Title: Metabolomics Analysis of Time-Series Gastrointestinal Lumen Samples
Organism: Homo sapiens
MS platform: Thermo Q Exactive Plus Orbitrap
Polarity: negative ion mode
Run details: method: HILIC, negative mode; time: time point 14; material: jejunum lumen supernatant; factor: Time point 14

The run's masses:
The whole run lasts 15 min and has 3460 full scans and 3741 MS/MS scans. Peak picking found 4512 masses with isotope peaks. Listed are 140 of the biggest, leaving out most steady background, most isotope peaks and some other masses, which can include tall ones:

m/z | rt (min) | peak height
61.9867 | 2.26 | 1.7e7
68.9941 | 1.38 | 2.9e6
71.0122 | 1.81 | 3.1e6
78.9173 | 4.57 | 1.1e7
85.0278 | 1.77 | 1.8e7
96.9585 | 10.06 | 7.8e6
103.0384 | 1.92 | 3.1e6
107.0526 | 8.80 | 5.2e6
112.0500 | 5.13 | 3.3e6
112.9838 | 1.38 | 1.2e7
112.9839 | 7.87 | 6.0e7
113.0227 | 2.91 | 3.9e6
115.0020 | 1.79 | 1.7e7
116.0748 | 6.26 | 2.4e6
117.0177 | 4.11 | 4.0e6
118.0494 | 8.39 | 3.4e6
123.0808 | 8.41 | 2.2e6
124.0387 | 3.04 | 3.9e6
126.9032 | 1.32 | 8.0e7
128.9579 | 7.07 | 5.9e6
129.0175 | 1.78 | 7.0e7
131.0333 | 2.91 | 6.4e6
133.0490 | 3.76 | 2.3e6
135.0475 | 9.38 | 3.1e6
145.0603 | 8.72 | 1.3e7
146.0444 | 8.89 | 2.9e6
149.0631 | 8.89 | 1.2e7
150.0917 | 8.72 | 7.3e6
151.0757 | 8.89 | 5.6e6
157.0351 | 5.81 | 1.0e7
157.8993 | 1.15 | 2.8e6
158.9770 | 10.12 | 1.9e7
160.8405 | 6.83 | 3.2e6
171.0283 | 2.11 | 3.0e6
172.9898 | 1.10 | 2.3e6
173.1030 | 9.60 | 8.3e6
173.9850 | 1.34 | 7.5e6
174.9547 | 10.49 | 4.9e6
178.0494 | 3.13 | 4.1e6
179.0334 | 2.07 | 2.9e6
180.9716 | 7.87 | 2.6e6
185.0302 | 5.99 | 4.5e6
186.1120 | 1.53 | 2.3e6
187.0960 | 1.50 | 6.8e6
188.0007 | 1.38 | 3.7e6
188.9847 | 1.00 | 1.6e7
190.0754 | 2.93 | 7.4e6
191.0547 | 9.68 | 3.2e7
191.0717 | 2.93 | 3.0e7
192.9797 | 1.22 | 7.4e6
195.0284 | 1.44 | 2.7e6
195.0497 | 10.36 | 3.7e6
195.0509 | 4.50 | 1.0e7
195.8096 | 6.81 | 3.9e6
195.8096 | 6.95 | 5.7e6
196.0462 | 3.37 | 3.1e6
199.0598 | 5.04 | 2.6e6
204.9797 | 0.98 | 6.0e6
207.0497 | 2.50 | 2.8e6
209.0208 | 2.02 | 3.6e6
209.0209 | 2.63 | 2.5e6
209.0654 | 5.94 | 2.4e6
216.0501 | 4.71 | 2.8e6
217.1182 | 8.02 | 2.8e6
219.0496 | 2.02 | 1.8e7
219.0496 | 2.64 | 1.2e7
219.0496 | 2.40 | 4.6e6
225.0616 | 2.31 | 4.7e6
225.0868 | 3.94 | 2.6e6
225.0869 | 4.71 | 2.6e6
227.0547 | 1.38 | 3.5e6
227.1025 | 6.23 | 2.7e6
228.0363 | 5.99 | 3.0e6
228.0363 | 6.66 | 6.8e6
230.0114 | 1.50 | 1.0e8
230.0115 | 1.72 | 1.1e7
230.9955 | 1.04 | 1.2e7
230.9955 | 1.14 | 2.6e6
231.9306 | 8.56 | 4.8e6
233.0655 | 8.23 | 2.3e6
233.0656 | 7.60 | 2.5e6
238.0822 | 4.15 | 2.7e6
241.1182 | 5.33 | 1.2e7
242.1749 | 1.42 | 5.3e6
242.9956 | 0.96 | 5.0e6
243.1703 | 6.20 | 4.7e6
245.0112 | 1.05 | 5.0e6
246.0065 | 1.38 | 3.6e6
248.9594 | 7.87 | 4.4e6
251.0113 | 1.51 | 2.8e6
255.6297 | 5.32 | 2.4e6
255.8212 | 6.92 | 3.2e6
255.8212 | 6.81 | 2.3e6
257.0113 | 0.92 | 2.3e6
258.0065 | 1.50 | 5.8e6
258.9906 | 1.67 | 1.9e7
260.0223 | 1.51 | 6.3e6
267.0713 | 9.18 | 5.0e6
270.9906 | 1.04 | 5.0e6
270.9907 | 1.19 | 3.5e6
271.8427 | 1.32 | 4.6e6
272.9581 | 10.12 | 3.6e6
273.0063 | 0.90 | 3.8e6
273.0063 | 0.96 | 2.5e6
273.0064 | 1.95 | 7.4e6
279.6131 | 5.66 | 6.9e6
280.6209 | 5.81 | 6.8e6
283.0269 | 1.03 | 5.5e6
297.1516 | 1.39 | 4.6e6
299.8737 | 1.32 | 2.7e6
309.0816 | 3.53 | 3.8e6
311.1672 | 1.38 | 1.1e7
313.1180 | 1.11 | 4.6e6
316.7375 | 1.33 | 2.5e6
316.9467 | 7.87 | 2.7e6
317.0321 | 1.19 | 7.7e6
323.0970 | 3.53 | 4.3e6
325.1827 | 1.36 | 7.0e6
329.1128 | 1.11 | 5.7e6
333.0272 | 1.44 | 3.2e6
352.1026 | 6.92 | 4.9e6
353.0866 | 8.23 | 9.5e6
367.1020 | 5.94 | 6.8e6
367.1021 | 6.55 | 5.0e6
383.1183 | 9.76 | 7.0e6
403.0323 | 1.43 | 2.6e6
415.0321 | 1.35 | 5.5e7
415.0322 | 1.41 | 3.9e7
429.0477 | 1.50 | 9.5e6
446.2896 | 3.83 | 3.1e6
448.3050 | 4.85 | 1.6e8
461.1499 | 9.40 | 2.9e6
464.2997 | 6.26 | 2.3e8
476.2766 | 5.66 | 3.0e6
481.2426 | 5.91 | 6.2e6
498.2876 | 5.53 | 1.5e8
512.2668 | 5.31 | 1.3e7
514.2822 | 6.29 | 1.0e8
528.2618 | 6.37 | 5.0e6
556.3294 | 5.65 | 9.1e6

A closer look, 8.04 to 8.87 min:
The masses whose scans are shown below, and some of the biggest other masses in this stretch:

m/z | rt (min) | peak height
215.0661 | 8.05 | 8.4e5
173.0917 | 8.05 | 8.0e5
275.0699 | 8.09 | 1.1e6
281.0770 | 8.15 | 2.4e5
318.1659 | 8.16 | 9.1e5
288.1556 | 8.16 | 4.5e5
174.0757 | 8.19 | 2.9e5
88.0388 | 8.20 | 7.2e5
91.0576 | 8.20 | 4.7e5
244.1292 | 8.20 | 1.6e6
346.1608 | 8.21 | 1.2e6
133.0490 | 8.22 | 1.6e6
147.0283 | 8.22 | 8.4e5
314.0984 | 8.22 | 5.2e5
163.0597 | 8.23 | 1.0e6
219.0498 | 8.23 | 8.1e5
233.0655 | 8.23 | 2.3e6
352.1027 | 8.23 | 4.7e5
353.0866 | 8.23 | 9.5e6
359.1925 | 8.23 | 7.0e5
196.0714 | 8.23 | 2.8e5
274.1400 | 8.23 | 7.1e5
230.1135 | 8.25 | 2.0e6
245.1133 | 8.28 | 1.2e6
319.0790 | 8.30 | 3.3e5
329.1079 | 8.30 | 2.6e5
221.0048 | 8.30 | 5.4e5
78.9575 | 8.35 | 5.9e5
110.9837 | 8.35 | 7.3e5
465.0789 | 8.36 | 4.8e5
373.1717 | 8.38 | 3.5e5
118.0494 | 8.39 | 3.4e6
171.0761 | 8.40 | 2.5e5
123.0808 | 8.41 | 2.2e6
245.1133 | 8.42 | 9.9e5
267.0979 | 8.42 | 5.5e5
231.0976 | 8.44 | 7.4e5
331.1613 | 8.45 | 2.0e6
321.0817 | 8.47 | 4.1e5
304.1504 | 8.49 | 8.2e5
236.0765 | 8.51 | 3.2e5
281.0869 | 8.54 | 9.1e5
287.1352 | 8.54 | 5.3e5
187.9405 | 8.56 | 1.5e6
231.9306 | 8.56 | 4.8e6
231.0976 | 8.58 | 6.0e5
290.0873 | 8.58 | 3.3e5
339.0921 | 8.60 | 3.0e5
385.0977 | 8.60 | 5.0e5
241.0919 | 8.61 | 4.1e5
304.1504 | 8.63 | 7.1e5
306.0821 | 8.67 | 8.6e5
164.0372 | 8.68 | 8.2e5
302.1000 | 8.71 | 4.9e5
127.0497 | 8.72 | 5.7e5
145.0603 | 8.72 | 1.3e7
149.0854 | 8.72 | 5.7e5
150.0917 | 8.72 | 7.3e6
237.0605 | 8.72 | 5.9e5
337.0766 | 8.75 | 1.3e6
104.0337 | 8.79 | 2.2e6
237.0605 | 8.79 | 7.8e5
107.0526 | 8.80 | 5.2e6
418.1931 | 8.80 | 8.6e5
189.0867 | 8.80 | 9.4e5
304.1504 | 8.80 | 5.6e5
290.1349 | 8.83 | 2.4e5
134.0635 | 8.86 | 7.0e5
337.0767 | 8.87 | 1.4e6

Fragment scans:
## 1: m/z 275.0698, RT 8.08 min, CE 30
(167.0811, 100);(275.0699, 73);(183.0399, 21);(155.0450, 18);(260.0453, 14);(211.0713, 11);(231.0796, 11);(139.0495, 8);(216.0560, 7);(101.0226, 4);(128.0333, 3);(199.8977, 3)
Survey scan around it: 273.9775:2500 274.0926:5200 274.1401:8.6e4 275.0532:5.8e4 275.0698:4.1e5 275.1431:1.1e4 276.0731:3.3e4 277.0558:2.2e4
Likely formula C10H16N2O5S ([M-H]-, ion C10H15N2O5S-). Estimated probability 0.96. Likely class: Carboxylic acids and derivatives.
Chance of each structure for C10H16N2O5S [M-H]-:
- 13% CS(=O)CCC(NC(=O)C1CCC(=O)N1)C(=O)O (in silico)
- 87% other
Peak assignments:
- m/z 275.0699 precursor
- m/z 260.0453 C9H12N2O5S-•
- m/z 231.0796 C9H15N2O3S-
- m/z 211.0713 C9H11N2O4-
- m/z 183.0399 C7H7N2O4-
- m/z 167.0811 C8H11N2O2-
- m/z 155.0450 C6H7N2O3-
- m/z 139.0495 C6H7N2O2-

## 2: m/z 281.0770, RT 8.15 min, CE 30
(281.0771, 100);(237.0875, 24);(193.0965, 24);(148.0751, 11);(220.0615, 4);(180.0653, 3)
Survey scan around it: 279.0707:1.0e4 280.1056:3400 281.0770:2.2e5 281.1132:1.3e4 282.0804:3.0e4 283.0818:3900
Likely formula C12H14N2O6 ([M-H]-, ion C12H13N2O6-). Estimated probability 0.92. Likely class: Carboxylic acids and derivatives.
Peak assignments:
- m/z 281.0771 precursor
- m/z 193.0965 C10H13N2O2-
- m/z 180.0653 C9H10NO3-
- m/z 148.0751 C9H10NO-

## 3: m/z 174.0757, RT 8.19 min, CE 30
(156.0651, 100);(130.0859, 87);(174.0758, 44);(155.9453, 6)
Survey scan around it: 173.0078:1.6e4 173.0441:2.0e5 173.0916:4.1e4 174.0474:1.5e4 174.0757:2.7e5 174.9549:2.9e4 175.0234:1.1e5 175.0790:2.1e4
Likely formula C7H13NO4 ([M-H]-, ion C7H12NO4-). Estimated probability 0.99. Likely class: Carboxylic acids and derivatives.
Chance of each structure for C7H13NO4 [M-H]-:
- 28% 2-(dimethylamino)pentanedioic acid, CN(C)C(CCC(=O)O)C(=O)O
- 10% 2-(ethylamino)pentanedioic acid, CCNC(CCC(=O)O)C(=O)O
- 62% other
Peak assignments:
- m/z 174.0758 precursor
- m/z 156.0651 C7H10NO3-
- m/z 130.0859 C6H12NO2-

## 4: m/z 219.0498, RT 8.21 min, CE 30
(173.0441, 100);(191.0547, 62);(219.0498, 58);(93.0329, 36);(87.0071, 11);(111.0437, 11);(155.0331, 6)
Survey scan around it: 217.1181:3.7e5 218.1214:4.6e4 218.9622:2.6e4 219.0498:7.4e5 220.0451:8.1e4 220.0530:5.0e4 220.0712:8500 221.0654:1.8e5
Ion formula C8H11O7-; adduct and structure open. Estimated probability 1.00. Likely class: Organooxygen compounds.
Peak assignments:
- m/z 219.0498 precursor
- m/z 191.0547 C7H11O6-
- m/z 173.0441 C7H9O5-
- m/z 155.0331 C7H7O4-
- m/z 111.0437 C6H7O2-
- m/z 93.0329 C6H5O-
- m/z 87.0071 C3H3O3-

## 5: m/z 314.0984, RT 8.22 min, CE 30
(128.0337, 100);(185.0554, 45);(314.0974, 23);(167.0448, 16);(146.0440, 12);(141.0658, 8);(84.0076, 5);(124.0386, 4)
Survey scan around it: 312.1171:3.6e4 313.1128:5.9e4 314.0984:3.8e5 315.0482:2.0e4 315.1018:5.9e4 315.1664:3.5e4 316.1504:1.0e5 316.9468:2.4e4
Ion formula C12H16N3O7-; adduct and structure open. Estimated probability 0.99.
Peak assignments:
- m/z 314.0974 precursor
- m/z 185.0554 C7H9N2O4-
- m/z 167.0448 C7H7N2O3-
- m/z 146.0440 C5H8NO4-
- m/z 141.0658 C6H9N2O2-
- m/z 128.0337 C5H6NO3-
- m/z 124.0386 C6H6NO2-
- m/z 84.0076 C3H2NO2-

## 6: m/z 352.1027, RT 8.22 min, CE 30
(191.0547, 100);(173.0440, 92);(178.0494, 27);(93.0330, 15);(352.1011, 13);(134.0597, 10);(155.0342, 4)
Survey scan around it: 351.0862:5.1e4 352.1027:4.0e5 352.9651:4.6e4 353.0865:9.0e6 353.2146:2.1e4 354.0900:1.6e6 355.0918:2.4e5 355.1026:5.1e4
Ion formula C16H18NO8-; adduct and structure open. Estimated probability 1.00. Likely class: Organooxygen compounds.
Peak assignments:
- m/z 352.1011 precursor
- m/z 191.0547 C7H11O6-
- m/z 178.0494 C9H8NO3-
- m/z 173.0440 C7H9O5-
- m/z 134.0597 C8H8NO-
- m/z 93.0330 C6H5O-

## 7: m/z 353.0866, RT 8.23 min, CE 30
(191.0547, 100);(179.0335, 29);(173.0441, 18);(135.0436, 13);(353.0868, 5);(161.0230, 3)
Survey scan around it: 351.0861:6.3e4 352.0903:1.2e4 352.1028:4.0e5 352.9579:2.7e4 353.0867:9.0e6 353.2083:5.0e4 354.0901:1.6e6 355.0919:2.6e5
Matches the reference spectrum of Chlorogenic Acid. Formula C16H18O9, ion [M-H]-, structure C1(OC(=O)C=Cc2ccc(O)c(O)c2)CC(O)(C(=O)O)CC(O)C1O. Ambiguous: Cryptochlorogenic acid (O=C(C=Cc1ccc(O)c(O)c1)OC1C(O)CC(O)(C(=O)O)CC1O) fits too. Belongs to Organic oxygen compounds > Organooxygen compounds.
Peak assignments:
- m/z 353.0868 precursor
- m/z 191.0547 C7H11O6-
- m/z 179.0335 C9H7O4-
- m/z 173.0441 C7H9O5-
- m/z 161.0230 C9H5O3-
- m/z 135.0436 C8H7O2-

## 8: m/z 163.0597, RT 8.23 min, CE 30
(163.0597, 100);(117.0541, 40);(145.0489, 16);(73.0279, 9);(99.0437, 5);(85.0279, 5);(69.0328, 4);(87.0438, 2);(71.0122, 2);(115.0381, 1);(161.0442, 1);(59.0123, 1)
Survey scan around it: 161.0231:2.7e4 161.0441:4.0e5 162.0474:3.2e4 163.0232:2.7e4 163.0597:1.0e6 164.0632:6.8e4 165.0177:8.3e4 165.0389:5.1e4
Ion formula C6H11O5-; adduct and structure open. Estimated probability 1.00.
Peak assignments:
- m/z 163.0597 precursor
- m/z 145.0489 C6H9O4-
- m/z 117.0541 C5H9O3-
- m/z 99.0437 C5H7O2-
- m/z 87.0438 C4H7O2-
- m/z 85.0279 C4H5O2-
- m/z 73.0279 C3H5O2-
- m/z 71.0122 C3H3O2-

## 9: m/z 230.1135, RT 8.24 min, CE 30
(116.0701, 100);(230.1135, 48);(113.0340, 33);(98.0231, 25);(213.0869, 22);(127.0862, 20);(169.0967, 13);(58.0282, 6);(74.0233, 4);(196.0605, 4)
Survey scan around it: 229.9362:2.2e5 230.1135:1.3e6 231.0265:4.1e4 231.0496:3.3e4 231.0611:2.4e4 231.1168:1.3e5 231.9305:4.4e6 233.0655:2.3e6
Ion formula C9H16N3O4-; adduct and structure open. Estimated probability 1.00. Likely class: Carboxylic acids and derivatives.
Peak assignments:
- m/z 230.1135 precursor
- m/z 213.0869 C9H13N2O4-
- m/z 169.0967 C8H13N2O2-
- m/z 127.0862 C6H11N2O-
- m/z 116.0701 C5H10NO2-
- m/z 113.0340 C4H5N2O2-
- m/z 98.0231 C4H4NO2-
- m/z 58.0282 C2H4NO-

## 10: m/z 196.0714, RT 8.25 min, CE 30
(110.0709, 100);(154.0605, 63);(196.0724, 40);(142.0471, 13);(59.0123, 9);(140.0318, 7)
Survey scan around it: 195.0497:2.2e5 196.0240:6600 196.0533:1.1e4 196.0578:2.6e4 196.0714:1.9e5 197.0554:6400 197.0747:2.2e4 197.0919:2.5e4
Best structure, with high confidence: N-Acetylhistidine, CC(=O)NC(Cc1cnc[nH]1)C(=O)O (C8H11N3O3, [M-H]-). Estimated probability 0.98. Likely class: Carboxylic acids and derivatives.
Chance of each structure for C8H11N3O3 [M-H]-:
- 98% N-Acetylhistidine, CC(=O)NC(Cc1cnc[nH]1)C(=O)O
- 2% other
Peak assignments:
- m/z 196.0724 precursor
- m/z 154.0605 C6H8N3O2-
- m/z 110.0709 C5H8N3-

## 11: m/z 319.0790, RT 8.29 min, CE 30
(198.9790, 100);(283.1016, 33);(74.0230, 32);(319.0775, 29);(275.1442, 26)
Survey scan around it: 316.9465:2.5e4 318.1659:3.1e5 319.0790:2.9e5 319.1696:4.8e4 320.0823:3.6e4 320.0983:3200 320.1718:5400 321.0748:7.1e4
Tentative composition C10H20ClO9-. Another ion of the same compound would help confirm this. Some main peaks are unassigned, so the spectrum may be mixed.

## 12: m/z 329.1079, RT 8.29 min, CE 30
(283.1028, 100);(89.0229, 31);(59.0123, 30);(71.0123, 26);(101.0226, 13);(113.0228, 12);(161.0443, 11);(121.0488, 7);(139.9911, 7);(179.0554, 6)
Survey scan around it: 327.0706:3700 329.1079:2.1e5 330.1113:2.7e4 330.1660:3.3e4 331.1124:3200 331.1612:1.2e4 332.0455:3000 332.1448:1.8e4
Ion formula C11H21O11-; adduct and structure open. Estimated probability 1.00.
Peak assignments:
- m/z 179.0554 C6H11O6-
- m/z 161.0443 C6H9O5-
- m/z 121.0488 C4H9O4-
- m/z 113.0228 C5H5O3-
- m/z 101.0226 C4H5O3-
- m/z 89.0229 C3H5O3-
- m/z 71.0123 C3H3O2-
- m/z 59.0123 C2H3O2-

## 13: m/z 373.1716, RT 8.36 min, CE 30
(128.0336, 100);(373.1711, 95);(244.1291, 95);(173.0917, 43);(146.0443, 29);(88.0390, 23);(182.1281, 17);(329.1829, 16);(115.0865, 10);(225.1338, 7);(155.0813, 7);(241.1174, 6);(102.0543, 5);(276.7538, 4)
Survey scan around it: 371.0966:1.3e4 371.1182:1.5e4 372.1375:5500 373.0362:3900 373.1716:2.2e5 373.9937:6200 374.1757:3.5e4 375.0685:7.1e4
Ion formula C15H25N4O7-; adduct and structure open. Estimated probability 0.99. Likely class: Polypeptides.
Peak assignments:
- m/z 373.1711 precursor
- m/z 241.1174 C11H17N2O4-
- m/z 225.1338 C10H17N4O2-
- m/z 182.1281 C9H16N3O-
- m/z 173.0917 C7H13N2O3-
- m/z 155.0813 C7H11N2O2-
- m/z 146.0443 C5H8NO4-
- m/z 128.0336 C5H6NO3-
- m/z 115.0865 C5H11N2O-
- m/z 102.0543 C4H8NO2-
- m/z 88.0390 C3H6NO2-

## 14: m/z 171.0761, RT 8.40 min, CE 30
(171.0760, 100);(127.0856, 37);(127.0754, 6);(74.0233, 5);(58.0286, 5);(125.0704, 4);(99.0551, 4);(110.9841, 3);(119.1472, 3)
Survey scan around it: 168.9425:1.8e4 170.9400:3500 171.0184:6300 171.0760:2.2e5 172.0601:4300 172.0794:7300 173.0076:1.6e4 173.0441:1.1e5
Ion formula C7H11N2O3-; adduct and structure open. Estimated probability 0.92. Likely class: Carboxylic acids and derivatives. Possibly formed in the source.
Peak assignments:
- m/z 171.0760 precursor
- m/z 127.0856 C6H11N2O-
- m/z 125.0704 C6H9N2O-
- m/z 99.0551 C4H7N2O-
- m/z 74.0233 C2H4NO2-
- m/z 58.0286 C2H4NO-

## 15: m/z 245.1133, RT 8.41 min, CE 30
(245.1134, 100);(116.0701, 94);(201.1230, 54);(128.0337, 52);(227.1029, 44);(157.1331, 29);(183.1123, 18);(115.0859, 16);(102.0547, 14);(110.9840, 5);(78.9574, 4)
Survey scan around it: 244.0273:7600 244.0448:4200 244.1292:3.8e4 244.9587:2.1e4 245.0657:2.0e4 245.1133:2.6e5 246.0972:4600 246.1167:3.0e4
Putatively Val-Glu (C10H18N2O5, [M-H]-): CC(C)C(N)C(=O)NC(CCC(=O)O)C(=O)O. (Carboxylic acids and derivatives).
Peak assignments:
- m/z 245.1134 precursor
- m/z 227.1029 C10H15N2O4-
- m/z 201.1230 C9H17N2O3-
- m/z 183.1123 C9H15N2O2-
- m/z 157.1331 C8H17N2O-
- m/z 128.0337 C5H6NO3-
- m/z 116.0701 C5H10NO2-
- m/z 115.0859 C5H11N2O- (*NC(=O)C(N)C(C)C)
- m/z 102.0547 C4H8NO2-

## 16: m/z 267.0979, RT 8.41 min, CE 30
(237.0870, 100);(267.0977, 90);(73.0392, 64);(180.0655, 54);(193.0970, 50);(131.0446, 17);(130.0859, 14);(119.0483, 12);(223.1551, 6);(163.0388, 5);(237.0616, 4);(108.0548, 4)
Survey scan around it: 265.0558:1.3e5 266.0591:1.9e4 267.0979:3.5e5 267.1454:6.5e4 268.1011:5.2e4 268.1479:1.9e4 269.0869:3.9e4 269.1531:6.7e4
[M-H]-, C12H16N2O5, NC(CO)C(=O)NC(Cc1ccc(O)cc1)C(=O)O, Ser-Tyr [level 2]. (Carboxylic acids and derivatives).
Peak assignments:
- m/z 267.0977 precursor
- m/z 237.0870 C11H13N2O4-
- m/z 193.0970 C10H13N2O2-
- m/z 180.0655 C9H10NO3- (*NC(Cc1ccc(O)cc1)C(=O)O)
- m/z 163.0388 C9H7O3- (*C(Cc1ccc(O)cc1)C(=O)O)
- m/z 131.0446 C4H7N2O3-
- m/z 119.0483 C8H7O-
- m/z 73.0392 C2H5N2O-

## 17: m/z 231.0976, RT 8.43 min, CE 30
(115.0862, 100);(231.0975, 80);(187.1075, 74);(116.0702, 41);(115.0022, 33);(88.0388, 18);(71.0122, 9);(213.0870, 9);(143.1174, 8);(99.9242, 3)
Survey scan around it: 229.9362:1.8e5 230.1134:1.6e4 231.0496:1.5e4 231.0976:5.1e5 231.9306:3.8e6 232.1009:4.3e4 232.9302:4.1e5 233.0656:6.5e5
Ion formula C9H15N2O5-; adduct and structure open. Estimated probability 1.00. Likely class: Carboxylic acids and derivatives.
Peak assignments:
- m/z 231.0975 precursor
- m/z 213.0870 C9H13N2O4-
- m/z 187.1075 C8H15N2O3-
- m/z 143.1174 C7H15N2O-
- m/z 116.0702 C5H10NO2-
- m/z 115.0862 C5H11N2O-
- m/z 115.0022 C4H3O4-
- m/z 88.0388 C3H6NO2-
- m/z 71.0122 C3H3O2-

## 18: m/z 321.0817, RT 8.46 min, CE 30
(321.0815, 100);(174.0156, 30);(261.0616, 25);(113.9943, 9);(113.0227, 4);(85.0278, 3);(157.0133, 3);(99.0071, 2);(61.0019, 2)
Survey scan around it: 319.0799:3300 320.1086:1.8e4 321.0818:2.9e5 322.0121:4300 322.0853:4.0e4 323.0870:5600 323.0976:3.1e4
Ion formula C12H17O10-; adduct and structure open. Estimated probability 0.98.
Peak assignments:
- m/z 321.0815 precursor
- m/z 174.0156 C6H6O6-•
- m/z 157.0133 C6H5O5-
- m/z 113.9943 C4H2O4-•
- m/z 113.0227 C5H5O3-
- m/z 99.0071 C4H3O3-
- m/z 85.0278 C4H5O2-

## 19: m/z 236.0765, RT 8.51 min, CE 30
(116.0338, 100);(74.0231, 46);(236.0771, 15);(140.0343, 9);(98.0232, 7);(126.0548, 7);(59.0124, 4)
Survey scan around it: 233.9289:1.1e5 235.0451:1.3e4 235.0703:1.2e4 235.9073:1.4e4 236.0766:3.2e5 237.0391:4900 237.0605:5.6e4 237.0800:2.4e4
Likely formula C8H15NO7 ([M-H]-, ion C8H14NO7-). Estimated probability 0.99. Likely class: Carboxylic acids and derivatives.
Chance of each structure for C8H15NO7 [M-H]-:
- 37% N-acetyl-glucosaminic acid, CC(=O)NC(C(=O)O)C(O)C(O)C(O)CO
- 7% NC(C(=O)O)C1OC(CO)C(O)C(O)C1O
- 7% O=C(O)CNC1OC(CO)C(O)C(O)C1O
- 49% other
Peak assignments:
- m/z 236.0771 precursor
- m/z 140.0343 C6H6NO3-
- m/z 126.0548 C6H8NO2-
- m/z 116.0338 C4H6NO3-
- m/z 98.0232 C4H4NO2-
- m/z 74.0231 C2H4NO2-
- m/z 59.0124 C2H3O2-

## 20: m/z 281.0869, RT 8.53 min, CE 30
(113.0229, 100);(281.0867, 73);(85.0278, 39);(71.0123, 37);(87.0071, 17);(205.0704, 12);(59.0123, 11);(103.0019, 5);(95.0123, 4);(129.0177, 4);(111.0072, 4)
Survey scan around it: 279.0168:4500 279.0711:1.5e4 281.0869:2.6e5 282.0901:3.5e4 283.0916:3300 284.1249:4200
Likely formula C10H18O9 ([M-H]-, ion C10H17O9-). Estimated probability 0.99.
Peak assignments:
- m/z 281.0867 precursor
- m/z 205.0704 C8H13O6-
- m/z 129.0177 C5H5O4-
- m/z 113.0229 C5H5O3-
- m/z 111.0072 C5H3O3-
- m/z 103.0019 C3H3O4-
- m/z 95.0123 C5H3O2-
- m/z 87.0071 C3H3O3-
- m/z 85.0278 C4H5O2-
- m/z 71.0123 C3H3O2-
- m/z 59.0123 C2H3O2-

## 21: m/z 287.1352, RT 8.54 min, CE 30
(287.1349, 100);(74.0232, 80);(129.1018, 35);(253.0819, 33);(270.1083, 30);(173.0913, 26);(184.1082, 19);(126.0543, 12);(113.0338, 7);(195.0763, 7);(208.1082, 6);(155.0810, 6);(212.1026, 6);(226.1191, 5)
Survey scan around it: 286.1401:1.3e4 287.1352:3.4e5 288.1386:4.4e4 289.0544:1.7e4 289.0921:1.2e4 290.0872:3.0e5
Ion formula C11H19N4O5-; adduct and structure open. Possibly formed in the source. Estimated probability 1.00.
Peak assignments:
- m/z 287.1349 precursor
- m/z 270.1083 C11H16N3O5-
- m/z 212.1026 C9H14N3O3-
- m/z 208.1082 C10H14N3O2-
- m/z 195.0763 C9H11N2O3-
- m/z 184.1082 C8H14N3O2-
- m/z 173.0913 C7H13N2O3-
- m/z 155.0810 C7H11N2O2-
- m/z 129.1018 C6H13N2O-
- m/z 126.0543 C6H8NO2-
- m/z 113.0338 C4H5N2O2-
- m/z 74.0232 C2H4NO2-

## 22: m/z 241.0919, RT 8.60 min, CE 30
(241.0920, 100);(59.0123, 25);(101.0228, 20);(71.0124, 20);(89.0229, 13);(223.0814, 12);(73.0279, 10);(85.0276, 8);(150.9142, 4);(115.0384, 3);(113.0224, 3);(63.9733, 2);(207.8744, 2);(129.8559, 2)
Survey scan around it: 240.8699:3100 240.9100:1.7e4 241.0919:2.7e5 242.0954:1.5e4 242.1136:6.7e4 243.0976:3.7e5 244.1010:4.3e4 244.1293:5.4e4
Ion formula C8H17O8-; adduct and structure open. Estimated probability 1.00.
Peak assignments:
- m/z 241.0920 precursor
- m/z 223.0814 C8H15O7-
- m/z 115.0384 C5H7O3-
- m/z 113.0224 C5H5O3-
- m/z 101.0228 C4H5O3-
- m/z 89.0229 C3H5O3-
- m/z 85.0276 C4H5O2-
- m/z 73.0279 C3H5O2-
- m/z 71.0124 C3H3O2-
- m/z 59.0123 C2H3O2-

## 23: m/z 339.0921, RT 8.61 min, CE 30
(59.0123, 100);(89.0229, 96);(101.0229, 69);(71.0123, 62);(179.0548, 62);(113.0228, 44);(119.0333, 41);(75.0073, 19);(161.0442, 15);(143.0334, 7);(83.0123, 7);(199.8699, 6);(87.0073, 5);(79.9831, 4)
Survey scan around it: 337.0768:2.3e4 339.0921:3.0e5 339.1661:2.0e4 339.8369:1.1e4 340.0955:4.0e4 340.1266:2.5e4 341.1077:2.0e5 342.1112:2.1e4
Ion formula C12H19O11-; adduct and structure open. Estimated probability 1.00.
Peak assignments:
- m/z 179.0548 C6H11O6-
- m/z 161.0442 C6H9O5-
- m/z 143.0334 C6H7O4-
- m/z 119.0333 C4H7O4-
- m/z 113.0228 C5H5O3-
- m/z 101.0229 C4H5O3-
- m/z 89.0229 C3H5O3-
- m/z 87.0073 C3H3O3-
- m/z 83.0123 C4H3O2-
- m/z 75.0073 C2H3O3-
- m/z 71.0123 C3H3O2-
- m/z 59.0123 C2H3O2-

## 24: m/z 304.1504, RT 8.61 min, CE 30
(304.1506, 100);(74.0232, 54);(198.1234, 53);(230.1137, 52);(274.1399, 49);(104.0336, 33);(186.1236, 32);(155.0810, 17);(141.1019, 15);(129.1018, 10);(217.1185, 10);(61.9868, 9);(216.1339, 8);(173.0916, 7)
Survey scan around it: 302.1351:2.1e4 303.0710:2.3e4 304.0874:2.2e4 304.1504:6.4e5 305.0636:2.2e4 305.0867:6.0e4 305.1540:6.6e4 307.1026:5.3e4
Ion formula C12H22N3O6-; adduct and structure open. Estimated probability 1.00. Likely class: Polypeptides.
Peak assignments:
- m/z 304.1506 precursor
- m/z 217.1185 C9H17N2O4-
- m/z 216.1339 C9H18N3O3-
- m/z 198.1234 C9H16N3O2-
- m/z 186.1236 C8H16N3O2-
- m/z 173.0916 C7H13N2O3-
- m/z 155.0810 C7H11N2O2-
- m/z 141.1019 C7H13N2O-
- m/z 129.1018 C6H13N2O-
- m/z 104.0336 C3H6NO3-
- m/z 74.0232 C2H4NO2-

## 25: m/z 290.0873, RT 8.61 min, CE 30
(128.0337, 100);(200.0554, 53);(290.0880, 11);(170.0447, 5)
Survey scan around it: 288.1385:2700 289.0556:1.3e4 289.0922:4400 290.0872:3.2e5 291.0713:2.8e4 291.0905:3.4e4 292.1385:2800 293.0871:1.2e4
Likely formula C11H17NO8 ([M-H]-, ion C11H16NO8-). Estimated probability 0.99. Likely class: Carboxylic acids and derivatives.
Peak assignments:
- m/z 290.0880 precursor
- m/z 200.0554 C8H10NO5-
- m/z 170.0447 C7H8NO4-
- m/z 128.0337 C5H6NO3-

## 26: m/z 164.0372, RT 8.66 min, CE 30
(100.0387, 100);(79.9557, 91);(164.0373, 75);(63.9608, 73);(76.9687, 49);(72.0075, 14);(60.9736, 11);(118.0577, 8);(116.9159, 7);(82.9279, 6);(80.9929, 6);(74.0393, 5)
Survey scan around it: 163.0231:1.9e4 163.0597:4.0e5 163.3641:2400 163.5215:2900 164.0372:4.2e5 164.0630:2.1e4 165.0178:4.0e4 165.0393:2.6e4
[M-H]-, C5H11NO3S, CS(=O)CCC(N)C(=O)O, Methionine sulfoxide [level 2]. Belongs to Carboxylic acids and derivatives.
Peak assignments:
- m/z 164.0373 precursor
- m/z 100.0387 C4H6NO2- (*CCC(N)C(=O)O)
- m/z 76.9687 CHO2S-
- m/z 72.0075 C2H2NO2-

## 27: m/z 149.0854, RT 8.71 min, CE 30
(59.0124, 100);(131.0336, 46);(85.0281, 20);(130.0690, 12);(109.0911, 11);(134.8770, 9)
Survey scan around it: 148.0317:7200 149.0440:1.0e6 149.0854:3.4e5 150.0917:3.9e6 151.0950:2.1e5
Unknown. The spectrum may be mixed.

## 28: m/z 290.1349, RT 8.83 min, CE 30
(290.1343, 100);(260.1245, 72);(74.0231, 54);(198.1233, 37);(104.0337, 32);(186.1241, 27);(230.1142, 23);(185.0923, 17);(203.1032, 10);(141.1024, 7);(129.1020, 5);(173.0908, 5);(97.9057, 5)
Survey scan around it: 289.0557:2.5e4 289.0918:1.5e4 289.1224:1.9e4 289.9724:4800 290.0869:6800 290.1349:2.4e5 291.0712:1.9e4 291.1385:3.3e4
Ion formula C11H20N3O6-; adduct and structure open. Estimated probability 1.00. Likely class: Polypeptides.
Peak assignments:
- m/z 290.1343 precursor
- m/z 198.1233 C9H16N3O2-
- m/z 185.0923 C8H13N2O3-
- m/z 173.0908 C7H13N2O3-
- m/z 141.1024 C7H13N2O-
- m/z 129.1020 C6H13N2O-
- m/z 104.0337 C3H6NO3-
- m/z 74.0231 C2H4NO2-

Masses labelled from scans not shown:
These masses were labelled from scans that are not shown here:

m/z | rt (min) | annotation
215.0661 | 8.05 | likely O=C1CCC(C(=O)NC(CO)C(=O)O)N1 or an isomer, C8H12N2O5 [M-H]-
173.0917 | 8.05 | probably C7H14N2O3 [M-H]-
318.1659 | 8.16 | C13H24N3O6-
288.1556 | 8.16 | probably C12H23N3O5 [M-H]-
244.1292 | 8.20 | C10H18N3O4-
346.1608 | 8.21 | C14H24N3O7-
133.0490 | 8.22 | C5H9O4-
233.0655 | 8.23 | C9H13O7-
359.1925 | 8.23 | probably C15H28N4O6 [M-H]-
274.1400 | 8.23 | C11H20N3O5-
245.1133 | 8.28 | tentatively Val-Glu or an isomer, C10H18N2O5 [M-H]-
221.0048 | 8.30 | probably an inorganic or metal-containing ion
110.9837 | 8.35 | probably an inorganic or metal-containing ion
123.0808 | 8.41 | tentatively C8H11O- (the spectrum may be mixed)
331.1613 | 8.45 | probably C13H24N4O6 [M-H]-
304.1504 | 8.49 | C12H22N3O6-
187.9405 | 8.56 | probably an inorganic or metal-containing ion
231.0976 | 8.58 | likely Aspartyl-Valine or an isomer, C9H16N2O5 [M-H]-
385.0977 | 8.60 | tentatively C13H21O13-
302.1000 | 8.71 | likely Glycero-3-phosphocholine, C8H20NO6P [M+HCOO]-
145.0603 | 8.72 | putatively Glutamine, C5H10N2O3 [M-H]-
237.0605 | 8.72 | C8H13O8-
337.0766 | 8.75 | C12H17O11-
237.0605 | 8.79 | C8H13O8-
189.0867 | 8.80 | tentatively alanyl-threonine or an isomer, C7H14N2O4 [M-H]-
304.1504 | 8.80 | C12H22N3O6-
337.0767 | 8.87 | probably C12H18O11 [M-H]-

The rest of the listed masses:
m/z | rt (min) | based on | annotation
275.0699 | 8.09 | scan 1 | probably C10H16N2O5S [M-H]-
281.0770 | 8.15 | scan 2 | probably C12H14N2O6 [M-H]-
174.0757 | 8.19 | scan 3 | probably C7H13NO4 [M-H]-
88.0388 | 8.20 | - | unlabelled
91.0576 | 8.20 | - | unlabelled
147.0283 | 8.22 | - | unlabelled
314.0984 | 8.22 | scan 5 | C12H16N3O7-
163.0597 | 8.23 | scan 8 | C6H11O5-
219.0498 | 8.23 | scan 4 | C8H11O7-
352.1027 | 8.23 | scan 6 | C16H18NO8-
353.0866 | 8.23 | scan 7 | putatively Chlorogenic Acid or an isomer, C16H18O9 [M-H]-
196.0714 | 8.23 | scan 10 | N-Acetylhistidine, C8H11N3O3 [M-H]-
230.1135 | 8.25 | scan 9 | C9H16N3O4-
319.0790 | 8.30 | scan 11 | tentatively C10H20ClO9- (the spectrum may be mixed)
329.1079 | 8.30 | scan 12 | C11H21O11-
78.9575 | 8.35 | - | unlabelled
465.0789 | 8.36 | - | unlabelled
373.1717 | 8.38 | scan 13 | C15H25N4O7-
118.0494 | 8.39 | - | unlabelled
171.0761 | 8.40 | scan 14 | C7H11N2O3-
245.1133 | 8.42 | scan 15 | putatively Val-Glu, C10H18N2O5 [M-H]-
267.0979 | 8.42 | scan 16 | putatively Ser-Tyr, C12H16N2O5 [M-H]-
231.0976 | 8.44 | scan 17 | C9H15N2O5-
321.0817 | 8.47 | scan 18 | C12H17O10-
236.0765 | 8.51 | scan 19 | probably C8H15NO7 [M-H]-
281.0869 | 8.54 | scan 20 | probably C10H18O9 [M-H]-
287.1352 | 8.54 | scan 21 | C11H19N4O5-
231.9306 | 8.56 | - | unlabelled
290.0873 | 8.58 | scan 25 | probably C11H17NO8 [M-H]-
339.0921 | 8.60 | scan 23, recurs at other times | C12H19O11- (perhaps background, or a peak's tail)
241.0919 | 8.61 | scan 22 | C8H17O8-
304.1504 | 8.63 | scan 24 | C12H22N3O6-
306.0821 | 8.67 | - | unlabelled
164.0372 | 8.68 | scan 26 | putatively Methionine sulfoxide, C5H11NO3S [M-H]-
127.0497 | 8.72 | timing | probably [M-H-H2O]- of the molecule that gives 145.0603 (putatively Glutamine)
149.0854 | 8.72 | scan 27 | unlabelled
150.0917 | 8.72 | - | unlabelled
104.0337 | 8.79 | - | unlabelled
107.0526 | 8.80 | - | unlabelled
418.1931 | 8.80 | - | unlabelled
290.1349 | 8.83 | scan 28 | C11H20N3O6-
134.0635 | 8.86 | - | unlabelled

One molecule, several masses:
- At 8.72 min, 2 masses probably come from one molecule, putatively Glutamine (C5H10N2O3): 145.0603 [M-H]- and 127.0497 [M-H-H2O]-.